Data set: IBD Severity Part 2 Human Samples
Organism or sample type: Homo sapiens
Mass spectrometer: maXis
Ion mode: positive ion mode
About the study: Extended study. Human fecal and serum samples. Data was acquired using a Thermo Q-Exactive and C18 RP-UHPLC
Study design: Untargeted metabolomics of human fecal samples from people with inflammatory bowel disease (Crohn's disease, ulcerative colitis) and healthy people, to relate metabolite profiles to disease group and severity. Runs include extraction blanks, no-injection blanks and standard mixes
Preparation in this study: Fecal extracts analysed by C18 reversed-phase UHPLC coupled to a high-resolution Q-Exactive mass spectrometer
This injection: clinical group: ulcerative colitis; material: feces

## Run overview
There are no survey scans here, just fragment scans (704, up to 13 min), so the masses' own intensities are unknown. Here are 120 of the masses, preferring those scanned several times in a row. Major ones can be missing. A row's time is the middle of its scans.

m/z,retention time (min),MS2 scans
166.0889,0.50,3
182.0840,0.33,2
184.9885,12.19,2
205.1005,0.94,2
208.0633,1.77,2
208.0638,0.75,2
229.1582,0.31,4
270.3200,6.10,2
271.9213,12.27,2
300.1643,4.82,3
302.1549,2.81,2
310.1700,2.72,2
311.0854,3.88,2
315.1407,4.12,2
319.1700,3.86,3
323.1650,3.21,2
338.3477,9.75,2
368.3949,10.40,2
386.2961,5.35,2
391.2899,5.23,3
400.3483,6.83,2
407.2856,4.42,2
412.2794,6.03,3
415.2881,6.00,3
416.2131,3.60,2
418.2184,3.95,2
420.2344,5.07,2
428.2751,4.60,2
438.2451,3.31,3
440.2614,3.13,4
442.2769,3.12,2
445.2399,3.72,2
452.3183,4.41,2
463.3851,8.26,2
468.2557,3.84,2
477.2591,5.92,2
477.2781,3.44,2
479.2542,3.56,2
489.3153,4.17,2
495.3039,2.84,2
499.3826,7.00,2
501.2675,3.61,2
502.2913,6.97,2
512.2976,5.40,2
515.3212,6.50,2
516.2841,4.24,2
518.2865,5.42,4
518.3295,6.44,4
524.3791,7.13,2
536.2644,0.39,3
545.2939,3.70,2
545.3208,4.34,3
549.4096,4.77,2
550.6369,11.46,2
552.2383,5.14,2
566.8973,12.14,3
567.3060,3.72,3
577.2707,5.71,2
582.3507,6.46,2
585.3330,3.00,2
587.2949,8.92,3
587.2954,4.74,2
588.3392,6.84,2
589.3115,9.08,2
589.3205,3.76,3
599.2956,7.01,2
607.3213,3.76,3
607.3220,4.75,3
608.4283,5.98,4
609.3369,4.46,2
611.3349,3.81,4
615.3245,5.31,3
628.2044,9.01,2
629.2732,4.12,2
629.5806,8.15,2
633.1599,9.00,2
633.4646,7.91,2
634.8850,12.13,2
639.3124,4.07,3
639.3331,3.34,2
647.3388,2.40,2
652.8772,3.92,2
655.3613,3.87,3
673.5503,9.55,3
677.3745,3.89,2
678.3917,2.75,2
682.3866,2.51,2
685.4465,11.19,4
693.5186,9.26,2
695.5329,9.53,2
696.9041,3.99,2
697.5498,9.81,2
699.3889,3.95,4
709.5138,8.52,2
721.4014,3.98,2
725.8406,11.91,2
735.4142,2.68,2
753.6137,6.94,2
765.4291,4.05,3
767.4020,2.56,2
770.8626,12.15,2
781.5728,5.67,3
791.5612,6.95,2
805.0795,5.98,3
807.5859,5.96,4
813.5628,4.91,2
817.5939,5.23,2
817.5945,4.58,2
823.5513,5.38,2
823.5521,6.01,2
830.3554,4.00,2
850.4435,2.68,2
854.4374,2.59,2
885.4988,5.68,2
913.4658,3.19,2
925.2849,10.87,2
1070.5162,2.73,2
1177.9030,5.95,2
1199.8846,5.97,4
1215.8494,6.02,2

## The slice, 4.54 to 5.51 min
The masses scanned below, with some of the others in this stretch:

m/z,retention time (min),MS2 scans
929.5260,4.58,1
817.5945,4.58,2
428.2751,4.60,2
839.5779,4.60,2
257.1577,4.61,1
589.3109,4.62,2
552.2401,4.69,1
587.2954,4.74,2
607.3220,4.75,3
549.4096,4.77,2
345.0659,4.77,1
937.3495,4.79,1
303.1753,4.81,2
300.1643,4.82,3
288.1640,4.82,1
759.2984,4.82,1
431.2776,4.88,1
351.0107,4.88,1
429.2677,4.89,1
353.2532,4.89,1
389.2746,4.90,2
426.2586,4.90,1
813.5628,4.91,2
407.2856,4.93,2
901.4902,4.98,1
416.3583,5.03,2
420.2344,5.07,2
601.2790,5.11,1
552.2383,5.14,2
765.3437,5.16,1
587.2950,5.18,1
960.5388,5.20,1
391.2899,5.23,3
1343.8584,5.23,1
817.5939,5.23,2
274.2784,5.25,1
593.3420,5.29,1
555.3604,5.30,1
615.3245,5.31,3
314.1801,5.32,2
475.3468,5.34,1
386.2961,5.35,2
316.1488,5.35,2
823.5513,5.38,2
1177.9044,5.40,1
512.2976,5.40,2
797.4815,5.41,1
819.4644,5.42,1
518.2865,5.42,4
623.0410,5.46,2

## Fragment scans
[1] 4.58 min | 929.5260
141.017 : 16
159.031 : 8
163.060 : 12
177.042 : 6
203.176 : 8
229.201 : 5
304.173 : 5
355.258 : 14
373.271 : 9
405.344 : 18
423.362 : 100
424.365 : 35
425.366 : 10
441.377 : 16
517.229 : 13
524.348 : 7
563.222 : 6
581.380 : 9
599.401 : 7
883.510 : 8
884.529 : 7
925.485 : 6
Ion formula probably C51H77O15+.
Peak formulas, by exact mass:
  141.017: C6H5O4+
  163.060: C6H11O5+
  355.258: C24H35O2+
  373.271: C24H37O3+
  423.362: C30H47O+
  517.229: C24H37O12+
  883.510: C50H75O13+ loss of CH2O2

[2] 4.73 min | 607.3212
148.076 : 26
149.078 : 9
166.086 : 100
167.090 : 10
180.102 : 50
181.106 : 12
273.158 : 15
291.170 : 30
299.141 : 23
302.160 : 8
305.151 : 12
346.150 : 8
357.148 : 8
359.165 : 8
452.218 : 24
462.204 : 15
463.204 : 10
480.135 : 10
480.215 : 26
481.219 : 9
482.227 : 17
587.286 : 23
Ion formula probably C33H43N4O7+. A better scan would help confirm this.
Peak formulas, by exact mass:
  148.076: C9H10NO+
  166.086: C9H12NO2+
  180.102: C10H14NO2+
  273.158: C16H21N2O2+
  357.148: C24H21O3+
  359.165: C24H23O3+

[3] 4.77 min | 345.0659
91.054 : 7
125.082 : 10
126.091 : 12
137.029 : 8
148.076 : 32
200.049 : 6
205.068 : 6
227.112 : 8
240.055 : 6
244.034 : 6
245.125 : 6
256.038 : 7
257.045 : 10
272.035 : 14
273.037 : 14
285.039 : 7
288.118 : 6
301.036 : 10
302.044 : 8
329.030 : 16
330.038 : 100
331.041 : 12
C17H13O8+; most likely C17H12O8 as [M+H]+. No structure assigned. A better scan would help confirm this.
Peak formulas, by exact mass:
  91.054: C7H7+
  257.045: C14H9O5+ loss of C3H4O3
  273.037: C14H9O6+ loss of C3H4O2
  285.039: C15H9O6+ loss of C2H4O2
  301.036: C15H9O7+ loss of C2H4O
  329.030: C16H9O8+ loss of CH4
Ranked candidates for C17H12O8 [M+H]+:
  5,3',4'-Trihydroxy-3-methoxy-6,7-methylenedioxyflavone, COc1c(-c2ccc(O)c(O)c2)oc2cc3c(c(O)c2c1=O)OCO3 0.35
  Wharangin, COc1c(-c2ccc(O)c(O)c2)oc2c3c(cc(O)c2c1=O)OCO3 0.04
  not listed 0.61

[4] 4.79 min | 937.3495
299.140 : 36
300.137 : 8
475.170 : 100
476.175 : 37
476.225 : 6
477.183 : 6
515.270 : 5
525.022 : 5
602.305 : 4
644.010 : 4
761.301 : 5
Tentatively Bilirubin diglucuronide, C=CC1=C(C)C(=Cc2[nH]c(Cc3[nH]c(C=C4NC(=O)C(C)=C4C=C)c(C)c3CCC(=O)OC3OC(C(=O)O)C(O)C(O)C3O)c(CCC(=O)OC3OC(C(=O)O)C(O)C(O)C3O)c2C)NC1=O or a related isomer (C45H52N4O18, [M+H]+).
Ranked candidates for C45H52N4O18 [M+H]+:
  Bilirubin diglucuronide, C=CC1=C(C)C(=Cc2[nH]c(Cc3[nH]c(C=C4NC(=O)C(C)=C4C=C)c(C)c3CCC(=O)OC3OC(C(=O)O)C(O)C(O)C3O)c(CCC(=O)OC3OC(C(=O)O)C(O)C(O)C3O)c2C)NC1=O 0.30
  C=CC1=C(C)C(OC(=O)C2OC(O)C(O)C(O)C2O)=NC1=Cc1[nH]c(Cc2[nH]c(C=C3N=C(OC(=O)C4OC(O)C(O)C(O)C4O)C(C=C)=C3C)c(C)c2CCC(=O)O)c(CCC(=O)O)c1C 0.04
  not listed 0.66

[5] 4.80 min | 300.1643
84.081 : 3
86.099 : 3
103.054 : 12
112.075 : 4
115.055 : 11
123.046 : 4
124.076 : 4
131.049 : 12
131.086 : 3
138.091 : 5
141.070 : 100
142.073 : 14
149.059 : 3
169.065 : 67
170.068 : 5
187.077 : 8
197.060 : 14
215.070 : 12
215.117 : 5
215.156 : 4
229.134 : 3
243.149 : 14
Ion formula probably C18H22NO3+. A better scan would help confirm this.
Peak formulas, by exact mass:
  103.054: C8H7+ loss of C10H15NO3
  112.075: C6H10NO+ loss of C12H12O2
  115.055: C9H7+ loss of C9H15NO3
  131.049: C9H7O+ loss of C9H15NO2
  138.091: C8H12NO+ loss of C10H10O2
  141.070: C11H9+ loss of C7H13NO3
  169.065: C12H9O+ loss of C6H13NO2
  197.060: C13H9O2+ loss of C5H13NO
  215.070: C13H11O3+ loss of C5H11N

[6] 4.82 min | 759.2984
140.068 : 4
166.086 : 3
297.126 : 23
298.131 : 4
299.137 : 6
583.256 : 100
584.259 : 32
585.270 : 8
Ion formula probably C39H43N4O12+. A better scan would help confirm this.
Peak formulas, by exact mass:
  299.137: C17H19N2O3+

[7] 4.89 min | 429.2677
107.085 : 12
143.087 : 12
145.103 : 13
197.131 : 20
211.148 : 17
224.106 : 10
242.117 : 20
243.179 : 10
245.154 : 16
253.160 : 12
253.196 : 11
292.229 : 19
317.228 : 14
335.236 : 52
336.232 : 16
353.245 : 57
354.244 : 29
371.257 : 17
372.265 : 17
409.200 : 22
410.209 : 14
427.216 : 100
Composition C24H38NaO5+; not identified further. A better scan would help confirm this.

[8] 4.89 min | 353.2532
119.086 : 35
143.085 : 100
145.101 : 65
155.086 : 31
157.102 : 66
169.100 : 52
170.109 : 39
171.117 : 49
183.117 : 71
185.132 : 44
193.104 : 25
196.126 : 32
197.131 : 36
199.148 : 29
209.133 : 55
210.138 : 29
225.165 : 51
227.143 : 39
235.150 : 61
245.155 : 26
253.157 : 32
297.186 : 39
Ion formula probably C24H33O2+. Possibly formed in the source.
Peak formulas, by exact mass:
  119.086: C9H11+
  143.085: C11H11+
  145.101: C11H13+
  155.086: C12H11+ loss of C12H22O2
  157.102: C12H13+ loss of C12H20O2
  169.100: C13H13+ loss of C11H20O2
  171.117: C13H15+ loss of C11H18O2
  183.117: C14H15+ loss of C10H18O2
  185.132: C14H17+ loss of C10H16O2
  197.131: C15H17+ loss of C9H16O2
  199.148: C15H19+ loss of C9H14O2
  209.133: C16H17+ loss of C8H16O2
  225.165: C17H21+ loss of C7H12O2
  227.143: C16H19O+ loss of C8H14O
  245.155: C16H21O2+ loss of C8H12
  253.157: C18H21O+ loss of C6H12O
  297.186: C20H25O2+ loss of C4H8

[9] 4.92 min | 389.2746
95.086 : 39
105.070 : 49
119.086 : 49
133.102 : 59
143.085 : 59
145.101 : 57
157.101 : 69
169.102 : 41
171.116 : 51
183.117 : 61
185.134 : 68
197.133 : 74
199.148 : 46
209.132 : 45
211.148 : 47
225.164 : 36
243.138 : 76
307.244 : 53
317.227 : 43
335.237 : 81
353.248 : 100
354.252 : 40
Tentatively 7-Ketodeoxycholic acid, CC(CCC(=O)O)C1CCC2C3C(=O)CC4CC(O)CCC4(C)C3CC(O)C12C or a related isomer (C24H38O5, [M+H-H2O]+). A better scan would help confirm this.
Peak formulas, by exact mass:
  95.086: C7H11+
  105.070: C8H9+
  119.086: C9H11+
  133.102: C10H13+
  143.085: C11H11+
  145.101: C11H13+
  157.101: C12H13+
  169.102: C13H13+
  171.116: C13H15+
  183.117: C14H15+
  185.134: C14H17+
  197.133: C15H17+ loss of C9H20O4
  199.148: C15H19+ loss of C9H18O4
  209.132: C16H17+
  211.148: C16H19+ loss of C8H18O4
  225.164: C17H21+ loss of C7H16O4
  243.138: C16H19O2+ loss of C8H18O2
  317.227: C24H29+
  335.237: C24H31O+ loss of 3 H2O
  353.248: C24H33O2+ loss of 2 H2O
Ranked candidates:
  7-Ketodeoxycholic acid, CC(CCC(=O)O)C1CCC2C3C(=O)CC4CC(O)CCC4(C)C3CC(O)C12C as [M+H-H2O]+ 0.20
  CC(CCC(=O)O)C1CCC2C3=CCC4CC(O)CCC4(C)C3=CC(O)C21C as [M+H]+ 0.04
  not listed 0.76

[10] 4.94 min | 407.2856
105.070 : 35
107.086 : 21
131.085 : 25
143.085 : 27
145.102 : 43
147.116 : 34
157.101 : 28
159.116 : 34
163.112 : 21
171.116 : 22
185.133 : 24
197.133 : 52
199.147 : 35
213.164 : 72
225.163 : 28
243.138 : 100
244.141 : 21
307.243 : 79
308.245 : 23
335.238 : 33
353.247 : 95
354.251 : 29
Composition C24H39O5+; not identified further. Class: Steroids and steroid derivatives. A better scan would help confirm this.
Peak formulas, by exact mass:
  105.070: C8H9+
  107.086: C8H11+
  131.085: C10H11+
  143.085: C11H11+
  145.102: C11H13+
  147.116: C11H15+
  157.101: C12H13+
  159.116: C12H15+
  163.112: C11H15O+
  171.116: C13H15+
  185.133: C14H17+
  197.133: C15H17+
  199.147: C15H19+
  213.164: C16H21+ loss of C8H18O5
  335.238: C24H31O+
  353.247: C24H33O2+ loss of 3 H2O

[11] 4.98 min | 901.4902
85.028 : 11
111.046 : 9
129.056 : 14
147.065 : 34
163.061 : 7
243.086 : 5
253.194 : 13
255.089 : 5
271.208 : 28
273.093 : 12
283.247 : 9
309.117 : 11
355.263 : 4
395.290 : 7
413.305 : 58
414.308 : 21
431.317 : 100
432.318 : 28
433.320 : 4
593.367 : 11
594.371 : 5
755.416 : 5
Tentatively CC1OC(OC2C(OC3CCC4(C)C(=CCC5C4CCC4(C)C5CC5OC6(CCC(CO)CO6)C(C)C54)C3)OC(CO)C(O)C2OC2OC(CO)C(O)C(O)C2O)C(O)C(O)C1O or a related isomer (C45H72O18, [M+H]+). Class: Steroids and steroid derivatives.
Peak formulas, by exact mass:
  85.028: C4H5O2+
  147.065: C6H11O4+
  163.061: C6H11O5+
  243.086: C11H15O6+
  253.194: C19H25+
  309.117: C12H21O9+
  355.263: C24H35O2+
  395.290: C27H39O2+
  413.305: C27H41O3+
  431.317: C27H43O4+
  593.367: C33H53O9+
  755.416: C39H63O14+ loss of C6H10O4

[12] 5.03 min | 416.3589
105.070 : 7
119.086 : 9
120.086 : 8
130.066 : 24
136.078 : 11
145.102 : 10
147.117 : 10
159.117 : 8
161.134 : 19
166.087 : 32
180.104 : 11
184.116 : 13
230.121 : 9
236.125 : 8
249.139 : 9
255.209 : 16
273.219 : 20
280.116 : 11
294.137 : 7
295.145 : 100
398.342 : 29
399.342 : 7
Composition C27H46NO2+; not identified further. A better scan would help confirm this.

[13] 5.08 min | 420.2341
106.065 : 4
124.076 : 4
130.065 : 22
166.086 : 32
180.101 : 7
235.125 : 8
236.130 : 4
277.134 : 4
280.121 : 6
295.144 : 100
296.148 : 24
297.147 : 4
Ion formula probably C25H30N3O3+.
Peak formulas, by exact mass:
  124.076: C7H10NO+
  130.065: C9H8N+
  166.086: C9H12NO2+
  180.101: C10H14NO2+
  235.125: C16H15N2+ loss of C9H15NO3
  277.134: C18H17N2O+ loss of C7H13NO2

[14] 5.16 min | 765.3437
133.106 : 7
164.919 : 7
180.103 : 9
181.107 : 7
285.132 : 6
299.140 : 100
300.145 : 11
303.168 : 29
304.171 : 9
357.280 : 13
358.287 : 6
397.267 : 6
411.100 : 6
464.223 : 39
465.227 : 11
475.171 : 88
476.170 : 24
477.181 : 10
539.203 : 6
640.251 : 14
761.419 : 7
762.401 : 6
C39H49N4O12+; most likely C39H48N4O12 as [M+H]+. No structure assigned. Class: Tetrapyrroles and derivatives.
Peak formulas, by exact mass:
  357.280: C24H37O2+
  358.287: C22H36N3O+

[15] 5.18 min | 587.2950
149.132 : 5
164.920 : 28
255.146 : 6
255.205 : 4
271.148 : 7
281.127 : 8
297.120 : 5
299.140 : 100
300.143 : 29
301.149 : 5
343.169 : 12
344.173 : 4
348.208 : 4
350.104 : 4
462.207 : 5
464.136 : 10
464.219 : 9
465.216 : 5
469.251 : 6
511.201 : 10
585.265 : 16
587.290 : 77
Ion formula probably C33H39N4O6+. A better scan would help confirm this.
Peak formulas, by exact mass:
  149.132: C11H17+
  255.205: C14H27N2O2+
  271.148: C21H19+
  281.127: C17H17N2O2+
  343.169: C24H23O2+
  462.207: C31H28NO3+
  465.216: C30H29N2O3+ loss of C3H10N2O3
  587.290: C33H39N4O6+ (precursor)
Ranked candidates for C33H38N4O6 [M+H]+:
  C=CC1=C(C)C(=O)NC1=Cc1[nH]c(Cc2[nH]c(CC3=NC(=O)C(CC)=C3C)c(C)c2CCC(=O)O)c(CCC(=O)O)c1C 0.27
  not listed 0.73

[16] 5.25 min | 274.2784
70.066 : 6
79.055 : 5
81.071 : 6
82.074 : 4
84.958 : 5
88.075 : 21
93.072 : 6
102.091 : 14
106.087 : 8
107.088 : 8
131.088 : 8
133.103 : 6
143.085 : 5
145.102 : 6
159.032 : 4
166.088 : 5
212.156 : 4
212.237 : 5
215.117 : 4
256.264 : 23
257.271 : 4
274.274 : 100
Ion formula probably C16H36NO2+. A better scan would help confirm this.
Peak formulas, by exact mass:
  70.066: C4H8N+
  79.055: C6H7+
  81.071: C6H9+
  88.075: C4H10NO+ loss of C12H26O
  102.091: C5H12NO+ loss of C11H24O
  106.087: C4H12NO2+ loss of C12H24
  212.237: C14H30N+ loss of C2H6O2
  256.264: C16H34NO+ loss of H2O
  274.274: C16H36NO2+ (precursor)
Ranked candidates:
  Lauryldiethanolamine, CCCCCCCCCCCCN(CCO)CCO as [M+H]+ 0.11
  Palmitic acid, CCCCCCCCCCCCCCCC(=O)O as [M+NH4]+ 0.06
  not listed 0.83

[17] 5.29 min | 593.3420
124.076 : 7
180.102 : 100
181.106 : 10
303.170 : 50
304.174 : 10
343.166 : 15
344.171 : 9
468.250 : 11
C33H45N4O6+; most likely C33H44N4O6 as [M+H]+. No structure assigned. A better scan would help confirm this.
Peak formulas, by exact mass:
  124.076: C7H10NO+
  180.102: C10H14NO2+
Ranked candidates for C33H44N4O6 [M+H]+:
  Urobilinogen, CCC1=C(C)C(Cc2[nH]c(Cc3[nH]c(CC4NC(=O)C(C)=C4CC)c(C)c3CCC(=O)O)c(CCC(=O)O)c2C)NC1=O 0.45
  CCC1=C(C)C(Cc2[nH]c(Cc3[nH]c(CC4NC(=O)C(CC)=C4C)c(C)c3CCC(=O)O)c(CCC(=O)O)c2C)NC1=O 0.04
  not listed 0.51

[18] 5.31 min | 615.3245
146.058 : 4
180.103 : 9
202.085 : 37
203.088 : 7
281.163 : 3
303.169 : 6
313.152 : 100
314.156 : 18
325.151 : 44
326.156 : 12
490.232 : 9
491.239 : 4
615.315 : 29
Elutes with scan 17, and the two masses fit one molecule, C33H44N4O6, as [M+H]+ there and [M+Na]+ here. The ion is then C33H44N4NaO6+.
Peak formulas, by exact mass:
  180.103: C10H14NO2+
  615.315: C33H44N4NaO6+ (precursor)
Ranked candidates for C33H44N4O6 [M+Na]+:
  Urobilinogen, CCC1=C(C)C(Cc2[nH]c(Cc3[nH]c(CC4NC(=O)C(C)=C4CC)c(C)c3CCC(=O)O)c(CCC(=O)O)c2C)NC1=O 0.52
  CCC1=C(C)C(Cc2[nH]c(Cc3[nH]c(CC4NC(=O)C(CC)=C4C)c(C)c3CCC(=O)O)c(CCC(=O)O)c2C)NC1=O 0.06
  not listed 0.42

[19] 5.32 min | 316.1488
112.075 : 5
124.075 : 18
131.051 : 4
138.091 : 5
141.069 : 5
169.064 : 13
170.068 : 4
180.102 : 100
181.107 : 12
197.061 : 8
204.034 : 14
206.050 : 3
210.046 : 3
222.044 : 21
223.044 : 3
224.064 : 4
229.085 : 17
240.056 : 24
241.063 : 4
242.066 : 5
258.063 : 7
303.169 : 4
Probably not a sample metabolite as such: calcium adduct ion, CaC13H26NO5+.

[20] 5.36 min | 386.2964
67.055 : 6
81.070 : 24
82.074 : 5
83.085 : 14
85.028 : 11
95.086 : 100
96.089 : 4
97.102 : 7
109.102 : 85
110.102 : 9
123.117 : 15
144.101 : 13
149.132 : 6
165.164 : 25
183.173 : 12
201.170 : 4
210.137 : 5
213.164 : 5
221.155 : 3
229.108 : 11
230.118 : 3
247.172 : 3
C21H40NO5+; most likely C21H39NO5 as [M+H]+. No structure assigned.
Peak formulas, by exact mass:
  67.055: C5H7+
  81.070: C6H9+
  83.085: C6H11+
  85.028: C4H5O2+
  95.086: C7H11+
  97.102: C7H13+
  109.102: C8H13+
  123.117: C9H15+
  144.101: C7H14NO2+
  149.132: C11H17+
  165.164: C12H21+
  183.173: C12H23O+
  229.108: C11H17O5+ loss of C10H23N

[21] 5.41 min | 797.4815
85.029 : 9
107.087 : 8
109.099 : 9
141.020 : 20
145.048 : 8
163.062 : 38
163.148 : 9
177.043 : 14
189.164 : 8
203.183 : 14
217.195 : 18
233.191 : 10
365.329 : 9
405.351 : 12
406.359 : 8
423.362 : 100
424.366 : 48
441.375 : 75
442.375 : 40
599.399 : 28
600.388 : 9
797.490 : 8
Ion formula probably C46H69O11+.
Peak formulas, by exact mass:
  85.029: C4H5O2+
  107.087: C8H11+
  109.099: C8H13+
  145.048: C6H9O4+
  163.148: C12H19+
  189.164: C14H21+
  217.195: C16H25+
  233.191: C16H25O+
  423.362: C30H47O+
  441.375: C30H49O2+
  599.399: C40H55O4+ loss of C6H14O7

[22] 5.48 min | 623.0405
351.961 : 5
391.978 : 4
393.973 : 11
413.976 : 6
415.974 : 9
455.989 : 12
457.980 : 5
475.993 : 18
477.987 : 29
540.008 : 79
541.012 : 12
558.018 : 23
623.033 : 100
Reads as inorganic or metal-containing ion. A better scan would help confirm this.

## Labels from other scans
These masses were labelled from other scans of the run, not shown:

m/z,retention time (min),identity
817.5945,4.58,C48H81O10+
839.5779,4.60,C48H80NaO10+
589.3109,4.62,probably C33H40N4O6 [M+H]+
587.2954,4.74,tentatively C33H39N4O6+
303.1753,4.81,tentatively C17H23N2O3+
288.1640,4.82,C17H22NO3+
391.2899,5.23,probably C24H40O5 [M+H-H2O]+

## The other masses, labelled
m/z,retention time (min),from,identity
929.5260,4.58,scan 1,tentatively C51H77O15+
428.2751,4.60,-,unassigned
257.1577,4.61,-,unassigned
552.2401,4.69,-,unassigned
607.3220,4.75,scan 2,tentatively C33H43N4O7+
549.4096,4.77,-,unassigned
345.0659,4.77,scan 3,probably C17H12O8 [M+H]+
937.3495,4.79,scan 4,"tentatively Bilirubin diglucuronide or an isomer, C45H52N4O18 [M+H]+"
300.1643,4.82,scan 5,tentatively C18H22NO3+
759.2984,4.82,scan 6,tentatively C39H43N4O12+
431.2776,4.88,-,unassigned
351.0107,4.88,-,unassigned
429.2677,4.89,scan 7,probably C24H38NaO5+
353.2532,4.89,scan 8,tentatively C24H33O2+
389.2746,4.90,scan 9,"tentatively 7-Ketodeoxycholic acid or an isomer, C24H38O5 [M+H-H2O]+"
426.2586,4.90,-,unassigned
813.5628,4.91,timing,probably [2M+H]+ of the molecule that gives 389.2746 (tentatively 7-Ketodeoxycholic acid or an isomer)
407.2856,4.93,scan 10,probably C24H39O5+
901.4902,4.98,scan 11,"tentatively CC1OC(OC2C(OC3CCC4(C)C(=CCC5C4CCC4(C)C5CC5OC6(CCC(CO)CO6)C(C)C54)C3)OC(CO)C(O)C2OC2OC(CO)C(O)C(O)C2O)C(O)C(O)C1O or an isomer, C45H72O18 [M+H]+"
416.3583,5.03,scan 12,probably C27H46NO2+
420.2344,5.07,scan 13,tentatively C25H30N3O3+
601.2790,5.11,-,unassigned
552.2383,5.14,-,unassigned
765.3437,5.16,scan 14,probably C39H48N4O12 [M+H]+
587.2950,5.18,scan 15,tentatively C33H39N4O6+
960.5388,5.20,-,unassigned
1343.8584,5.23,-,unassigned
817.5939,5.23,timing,probably [2M+H]+ of the molecule that gives 391.2899 (C24H40O5)
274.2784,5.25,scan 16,tentatively C16H36NO2+
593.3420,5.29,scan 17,probably C33H44N4O6 [M+H]+
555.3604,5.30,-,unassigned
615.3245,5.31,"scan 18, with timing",probably [M+Na]+ of the molecule that gives 593.3420 (C33H44N4O6)
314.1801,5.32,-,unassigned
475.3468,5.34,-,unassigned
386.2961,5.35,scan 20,probably C21H39NO5 [M+H]+
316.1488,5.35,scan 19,probably a calcium adduct ion
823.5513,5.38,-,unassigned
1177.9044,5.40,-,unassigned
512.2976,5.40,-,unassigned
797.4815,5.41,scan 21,tentatively C46H69O11+
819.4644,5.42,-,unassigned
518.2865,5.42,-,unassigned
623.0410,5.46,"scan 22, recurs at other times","probably an inorganic or metal-containing ion (perhaps background, or a peak's tail)"

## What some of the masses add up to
- At 4.90 min, 2 masses probably come from one molecule, tentatively 7-Ketodeoxycholic acid or an isomer (C24H38O5): 389.2746 [M+H-H2O]+ and 813.5628 [2M+H]+.
- At 5.23 min, 2 masses probably come from one molecule, C24H40O5: 391.2899 [M+H-H2O]+ and 817.5939 [2M+H]+.
- At 5.29 min, 2 masses probably come from one molecule, C33H44N4O6: 593.3420 [M+H]+ and 615.3245 [M+Na]+.